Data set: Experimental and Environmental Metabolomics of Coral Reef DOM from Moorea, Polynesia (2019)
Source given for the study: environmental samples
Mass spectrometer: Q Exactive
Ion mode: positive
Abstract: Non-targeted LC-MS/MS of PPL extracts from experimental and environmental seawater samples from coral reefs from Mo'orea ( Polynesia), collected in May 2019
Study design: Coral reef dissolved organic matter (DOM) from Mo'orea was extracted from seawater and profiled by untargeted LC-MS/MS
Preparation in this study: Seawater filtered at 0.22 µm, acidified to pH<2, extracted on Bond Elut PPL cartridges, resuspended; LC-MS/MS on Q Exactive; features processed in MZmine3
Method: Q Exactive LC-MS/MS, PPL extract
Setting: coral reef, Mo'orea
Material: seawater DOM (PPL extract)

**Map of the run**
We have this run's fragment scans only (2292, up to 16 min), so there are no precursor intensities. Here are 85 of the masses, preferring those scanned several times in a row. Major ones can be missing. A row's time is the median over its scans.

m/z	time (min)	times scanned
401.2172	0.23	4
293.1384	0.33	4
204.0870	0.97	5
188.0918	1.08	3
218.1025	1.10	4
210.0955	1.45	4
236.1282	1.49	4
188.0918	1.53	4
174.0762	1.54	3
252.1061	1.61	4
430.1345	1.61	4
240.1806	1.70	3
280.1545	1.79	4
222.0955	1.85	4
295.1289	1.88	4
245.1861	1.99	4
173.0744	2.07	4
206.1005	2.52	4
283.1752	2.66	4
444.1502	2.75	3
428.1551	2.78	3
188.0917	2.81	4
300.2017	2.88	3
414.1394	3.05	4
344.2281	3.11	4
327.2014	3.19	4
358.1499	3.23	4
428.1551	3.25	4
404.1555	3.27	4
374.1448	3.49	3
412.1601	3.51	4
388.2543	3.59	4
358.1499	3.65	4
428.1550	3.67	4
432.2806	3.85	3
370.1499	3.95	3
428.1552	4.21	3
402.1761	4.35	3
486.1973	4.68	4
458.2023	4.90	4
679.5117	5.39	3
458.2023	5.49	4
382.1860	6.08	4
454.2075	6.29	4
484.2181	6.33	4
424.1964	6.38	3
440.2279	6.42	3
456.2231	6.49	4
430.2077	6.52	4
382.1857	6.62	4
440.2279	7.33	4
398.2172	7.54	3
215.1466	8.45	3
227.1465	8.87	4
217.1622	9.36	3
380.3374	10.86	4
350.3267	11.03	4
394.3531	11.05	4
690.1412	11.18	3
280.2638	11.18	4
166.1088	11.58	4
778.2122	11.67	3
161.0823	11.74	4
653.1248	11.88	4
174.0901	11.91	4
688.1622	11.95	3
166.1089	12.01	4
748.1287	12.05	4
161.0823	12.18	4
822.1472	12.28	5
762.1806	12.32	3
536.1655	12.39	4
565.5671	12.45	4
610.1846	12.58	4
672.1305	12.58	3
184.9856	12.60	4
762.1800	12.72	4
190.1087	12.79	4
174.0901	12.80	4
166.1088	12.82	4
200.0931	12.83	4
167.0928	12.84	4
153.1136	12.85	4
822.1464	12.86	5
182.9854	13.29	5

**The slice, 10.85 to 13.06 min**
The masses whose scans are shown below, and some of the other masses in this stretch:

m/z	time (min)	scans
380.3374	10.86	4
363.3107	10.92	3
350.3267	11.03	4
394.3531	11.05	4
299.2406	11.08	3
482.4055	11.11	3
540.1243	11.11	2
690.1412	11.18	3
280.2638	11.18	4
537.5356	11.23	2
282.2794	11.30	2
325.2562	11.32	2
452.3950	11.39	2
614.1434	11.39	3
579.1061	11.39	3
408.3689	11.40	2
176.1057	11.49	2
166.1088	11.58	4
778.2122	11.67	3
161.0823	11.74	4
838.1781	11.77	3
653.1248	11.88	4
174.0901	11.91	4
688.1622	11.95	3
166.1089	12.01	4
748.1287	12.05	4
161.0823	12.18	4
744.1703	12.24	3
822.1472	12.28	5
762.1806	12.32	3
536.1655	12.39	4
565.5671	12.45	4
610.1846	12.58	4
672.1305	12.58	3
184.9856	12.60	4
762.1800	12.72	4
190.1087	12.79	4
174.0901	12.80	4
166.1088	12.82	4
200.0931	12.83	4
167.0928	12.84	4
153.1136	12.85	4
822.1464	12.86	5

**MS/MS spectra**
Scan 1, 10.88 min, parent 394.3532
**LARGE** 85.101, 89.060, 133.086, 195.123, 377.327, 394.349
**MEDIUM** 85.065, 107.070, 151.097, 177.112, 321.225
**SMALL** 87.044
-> C21H48NO5+; most likely C21H44O5 as [M+NH4]+. No structure assigned.
Candidates for C21H44O5 [M+NH4]+, with the chance of each: 39% 2-[2-[2-(2-tridecoxyethoxy)ethoxy]ethoxy]ethanol, CCCCCCCCCCCCCOCCOCCOCCOCCO; 11% 2-[2-[2-[2-(11-methyldodecoxy)ethoxy]ethoxy]ethoxy]ethanol, CC(C)CCCCCCCCCCOCCOCCOCCOCCO; 3% CCCCCCCCCC(C)CCOCCOCCOCCOCCO (in silico); 47% other
Peak formulas, by exact mass: 85.065 = C5H9O+; 85.101 = C6H13+; 87.044 = C4H7O2+; 107.070 = C4H11O3+; 151.097 = C6H15O4+; 195.123 = C8H19O5+ (C13H29N lost); 377.327 = C21H45O5+ (NH3 lost); 394.349 = C21H48NO5+ precursor

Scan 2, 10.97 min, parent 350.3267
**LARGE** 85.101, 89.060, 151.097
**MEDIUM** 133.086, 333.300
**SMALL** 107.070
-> [M+NH4]+ of C19H40O4; a weak lead is 2-[2-(2-tridecoxyethoxy)ethoxy]ethanol, CCCCCCCCCCCCCOCCOCCOCCO or something close to it. Likely class: Organooxygen compounds.
Peak formulas, by exact mass: 85.101 = C6H13+; 107.070 = C4H11O3+; 151.097 = C6H15O4+ (C13H29N lost); 333.300 = C19H41O4+ (NH3 lost)

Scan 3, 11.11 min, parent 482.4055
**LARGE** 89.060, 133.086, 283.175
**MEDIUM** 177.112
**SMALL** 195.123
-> C25H56NO7+; most likely C25H52O7 as [M+NH4]+. No structure assigned. Likely class: Organooxygen compounds.
Candidates for C25H52O7 [M+NH4]+, with the chance of each: 27% CCCCCCCCCCCCCOCCOCCOCCOCCOCCOCCO; 8% CCCCCCCCCCCC(C)OCCOCCOCCOCCOCCOCCO (in silico); 65% other
Peak formulas, by exact mass: 195.123 = C8H19O5+; 283.175 = C12H27O7+ (C13H29N lost)

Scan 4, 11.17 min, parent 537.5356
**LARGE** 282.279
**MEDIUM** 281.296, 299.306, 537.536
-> [M+H]+ of C34H68N2O2; probably N-[2-(hexadecanoylamino)ethyl]hexadecanamide, CCCCCCCCCCCCCCCC(=O)NCCNC(=O)CCCCCCCCCCCCCCC or a near isomer. Likely class: Fatty Acyls.
Peak formulas, by exact mass: 281.296 = C18H37N2+; 282.279 = C18H36NO+; 299.306 = C18H39N2O+; 537.536 = C34H69N2O2+ precursor

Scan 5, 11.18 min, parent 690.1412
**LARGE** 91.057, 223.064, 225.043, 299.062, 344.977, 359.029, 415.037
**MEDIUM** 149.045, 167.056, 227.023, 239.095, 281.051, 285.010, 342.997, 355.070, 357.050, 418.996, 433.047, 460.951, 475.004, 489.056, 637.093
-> Likely siloxane background ion.

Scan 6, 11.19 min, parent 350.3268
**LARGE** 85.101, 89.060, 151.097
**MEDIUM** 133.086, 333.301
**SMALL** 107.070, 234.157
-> [M+NH4]+ of C19H40O4; a weak lead is 2-[2-(2-tridecoxyethoxy)ethoxy]ethanol, CCCCCCCCCCCCCOCCOCCOCCO or something close to it.
Peak formulas, by exact mass: 85.101 = C6H13+; 107.070 = C4H11O3+; 151.097 = C6H15O4+ (C13H29N lost); 333.301 = C19H41O4+ (NH3 lost)

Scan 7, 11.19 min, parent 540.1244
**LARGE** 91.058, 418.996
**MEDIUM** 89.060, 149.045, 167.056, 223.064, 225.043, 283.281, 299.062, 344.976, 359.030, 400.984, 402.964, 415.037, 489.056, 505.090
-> Likely siloxane background ion.

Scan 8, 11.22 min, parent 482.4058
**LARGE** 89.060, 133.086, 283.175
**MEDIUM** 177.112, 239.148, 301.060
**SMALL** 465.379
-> C25H56NO7+; most likely C25H52O7 as [M+NH4]+. No structure assigned.
Candidates for C25H52O7 [M+NH4]+, with the chance of each: 28% CCCCCCCCCCCCCOCCOCCOCCOCCOCCOCCO; 6% CCCCCCCCCCCC(C)OCCOCCOCCOCCOCCOCCO (in silico); 66% other
Peak formulas, by exact mass: 239.148 = C10H23O6+; 283.175 = C12H27O7+ (C13H29N lost); 465.379 = C25H53O7+ (NH3 lost)

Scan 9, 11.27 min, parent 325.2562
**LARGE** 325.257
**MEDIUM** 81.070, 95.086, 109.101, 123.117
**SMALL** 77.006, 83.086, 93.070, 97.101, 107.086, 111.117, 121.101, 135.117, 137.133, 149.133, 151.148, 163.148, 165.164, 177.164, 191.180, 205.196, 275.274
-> Tentative composition C20H37OS+.
Peak formulas, by exact mass: 77.006 = C2H5OS+; 81.070 = C6H9+; 83.086 = C6H11+; 93.070 = C7H9+; 95.086 = C7H11+; 97.101 = C7H13+; 107.086 = C8H11+; 109.101 = C8H13+; 111.117 = C8H15+; 121.101 = C9H13+; 123.117 = C9H15+; 135.117 = C10H15+ (C10H22OS lost); 137.133 = C10H17+ (C10H20OS lost); 149.133 = C11H17+ (C9H20OS lost); 151.148 = C11H19+ (C9H18OS lost); 163.148 = C12H19+ (C8H18OS lost); 165.164 = C12H21+ (C8H16OS lost); 177.164 = C13H21+ (C7H16OS lost); 191.180 = C14H23+ (C6H14OS lost); 205.196 = C15H25+ (C5H12OS lost); 275.274 = C20H35+ (H2OS lost); 325.257 = C20H37OS+ precursor

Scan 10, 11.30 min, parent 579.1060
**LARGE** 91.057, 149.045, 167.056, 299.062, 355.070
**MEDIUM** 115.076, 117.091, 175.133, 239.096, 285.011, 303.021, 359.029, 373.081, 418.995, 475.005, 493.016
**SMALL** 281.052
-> Likely siloxane background ion.

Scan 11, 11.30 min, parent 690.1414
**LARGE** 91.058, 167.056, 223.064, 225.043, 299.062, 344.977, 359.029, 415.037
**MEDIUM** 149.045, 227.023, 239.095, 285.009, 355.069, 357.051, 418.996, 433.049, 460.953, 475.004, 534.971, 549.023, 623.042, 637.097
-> Likely siloxane background ion.

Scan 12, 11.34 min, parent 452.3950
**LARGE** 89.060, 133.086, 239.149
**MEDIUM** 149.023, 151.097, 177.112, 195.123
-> [M+NH4]+ of C24H50O6; probably CCCCCCCCCCCCCCOCCOCCOCCOCCOCCO or a near isomer. Likely class: Organooxygen compounds.
Peak formulas, by exact mass: 151.097 = C6H15O4+; 195.123 = C8H19O5+; 239.149 = C10H23O6+

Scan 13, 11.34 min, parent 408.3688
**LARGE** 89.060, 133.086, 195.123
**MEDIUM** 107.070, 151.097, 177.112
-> [M+NH4]+ of C22H46O5; a weak lead is 2-[2-[2-(2-tetradecoxyethoxy)ethoxy]ethoxy]ethanol, CCCCCCCCCCCCCCOCCOCCOCCOCCO or something close to it. Likely class: Organooxygen compounds.
Peak formulas, by exact mass: 107.070 = C4H11O3+; 151.097 = C6H15O4+; 195.123 = C8H19O5+

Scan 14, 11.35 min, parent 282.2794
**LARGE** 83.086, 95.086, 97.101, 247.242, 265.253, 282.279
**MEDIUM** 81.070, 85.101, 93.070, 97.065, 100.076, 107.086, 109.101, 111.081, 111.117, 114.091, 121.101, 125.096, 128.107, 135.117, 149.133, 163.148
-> A weak lead: FA 18:1 amide, C18H35NO, [M+H]+.
Peak formulas, by exact mass: 81.070 = C6H9+; 83.086 = C6H11+ (C12H25NO lost); 85.101 = C6H13+ (C12H23NO lost); 93.070 = C7H9+; 95.086 = C7H11+ (C11H25NO lost); 97.065 = C6H9O+ (C12H27N lost); 97.101 = C7H13+ (C11H23NO lost); 100.076 = C5H10NO+ (C13H26 lost); 107.086 = C8H11+; 109.101 = C8H13+ (C10H23NO lost); 111.081 = C7H11O+ (C11H25N lost); 111.117 = C8H15+ (C10H21NO lost); 114.091 = C6H12NO+ (C12H24 lost); 121.101 = C9H13+; 125.096 = C8H13O+ (C10H23N lost); 128.107 = C7H14NO+ (C11H22 lost); 135.117 = C10H15+; 149.133 = C11H17+; 247.242 = C18H31+ (H2O + NH3 lost); 265.253 = C18H33O+ (NH3 lost); 282.279 = C18H36NO+ precursor

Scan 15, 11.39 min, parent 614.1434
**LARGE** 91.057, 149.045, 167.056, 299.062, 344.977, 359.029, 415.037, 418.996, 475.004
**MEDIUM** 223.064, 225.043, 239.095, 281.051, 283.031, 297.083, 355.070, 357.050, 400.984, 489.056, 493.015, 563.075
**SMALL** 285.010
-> Likely siloxane background ion.

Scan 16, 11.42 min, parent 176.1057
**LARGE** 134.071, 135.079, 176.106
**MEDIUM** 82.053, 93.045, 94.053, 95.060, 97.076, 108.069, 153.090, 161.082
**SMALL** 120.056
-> Fragments with one fitting formula: 161.082 C8H9N4+, 134.071 C7H8N3+. No formula scored well. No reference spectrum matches.

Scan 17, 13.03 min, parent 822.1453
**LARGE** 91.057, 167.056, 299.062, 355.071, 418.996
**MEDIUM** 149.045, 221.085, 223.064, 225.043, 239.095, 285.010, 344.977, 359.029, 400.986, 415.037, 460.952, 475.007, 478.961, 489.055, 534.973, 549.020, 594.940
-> Likely siloxane background ion. A better scan would help confirm this.

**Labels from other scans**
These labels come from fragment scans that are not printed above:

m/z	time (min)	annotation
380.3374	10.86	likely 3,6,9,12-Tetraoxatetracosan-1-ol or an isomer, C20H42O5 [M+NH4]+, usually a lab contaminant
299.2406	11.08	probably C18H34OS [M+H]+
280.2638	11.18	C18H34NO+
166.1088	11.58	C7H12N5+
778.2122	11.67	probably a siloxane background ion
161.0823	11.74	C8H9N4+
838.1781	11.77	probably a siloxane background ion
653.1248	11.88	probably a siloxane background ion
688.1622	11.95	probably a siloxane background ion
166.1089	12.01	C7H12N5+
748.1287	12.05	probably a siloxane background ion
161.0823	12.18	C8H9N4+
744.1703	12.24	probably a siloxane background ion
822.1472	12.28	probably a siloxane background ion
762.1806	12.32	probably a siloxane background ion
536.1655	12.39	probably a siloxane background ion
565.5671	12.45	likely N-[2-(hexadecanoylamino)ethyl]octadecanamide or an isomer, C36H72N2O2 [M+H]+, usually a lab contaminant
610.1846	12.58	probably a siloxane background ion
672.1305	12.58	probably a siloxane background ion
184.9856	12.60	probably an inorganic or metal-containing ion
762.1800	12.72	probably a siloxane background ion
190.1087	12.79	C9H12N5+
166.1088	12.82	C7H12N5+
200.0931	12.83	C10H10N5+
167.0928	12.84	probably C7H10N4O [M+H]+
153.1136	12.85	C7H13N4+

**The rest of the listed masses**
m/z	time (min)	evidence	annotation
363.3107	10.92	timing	probably [M+H]+ of the molecule that gives 380.3374 (likely 3,6,9,12-Tetraoxatetracosan-1-ol or an isomer), usually a lab contaminant
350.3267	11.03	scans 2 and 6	tentatively 2-[2-(2-tridecoxyethoxy)ethoxy]ethanol or an isomer, C19H40O4 [M+NH4]+, usually a lab contaminant
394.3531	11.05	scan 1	probably C21H44O5 [M+NH4]+, in a PEG-type series, so probably a contaminant
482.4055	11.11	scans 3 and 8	probably C25H52O7 [M+NH4]+, in a PEG-type series, so probably a contaminant
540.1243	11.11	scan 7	probably a siloxane background ion
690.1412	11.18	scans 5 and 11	probably a siloxane background ion
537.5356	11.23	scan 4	likely N-[2-(hexadecanoylamino)ethyl]hexadecanamide or an isomer, C34H68N2O2 [M+H]+, usually a lab contaminant
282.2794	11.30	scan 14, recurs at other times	tentatively FA 18:1 amide, C18H35NO [M+H]+, usually a lab contaminant (perhaps background, or a peak's tail)
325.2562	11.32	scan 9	tentatively C20H37OS+
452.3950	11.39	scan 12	likely CCCCCCCCCCCCCCOCCOCCOCCOCCOCCO or an isomer, C24H50O6 [M+NH4]+, usually a lab contaminant
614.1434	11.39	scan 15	probably a siloxane background ion
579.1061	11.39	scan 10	probably a siloxane background ion
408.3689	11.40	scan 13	tentatively 2-[2-[2-(2-tetradecoxyethoxy)ethoxy]ethoxy]ethanol or an isomer, C22H46O5 [M+NH4]+, usually a lab contaminant
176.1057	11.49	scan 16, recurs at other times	no label (perhaps background, or a peak's tail)
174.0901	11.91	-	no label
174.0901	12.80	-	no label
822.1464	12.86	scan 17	probably a siloxane background ion

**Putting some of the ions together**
- At 10.86 min, 2 masses probably come from one molecule, likely 3,6,9,12-Tetraoxatetracosan-1-ol or an isomer (C20H42O5), usually a lab contaminant: 380.3374 [M+NH4]+ and 363.3107 [M+H]+.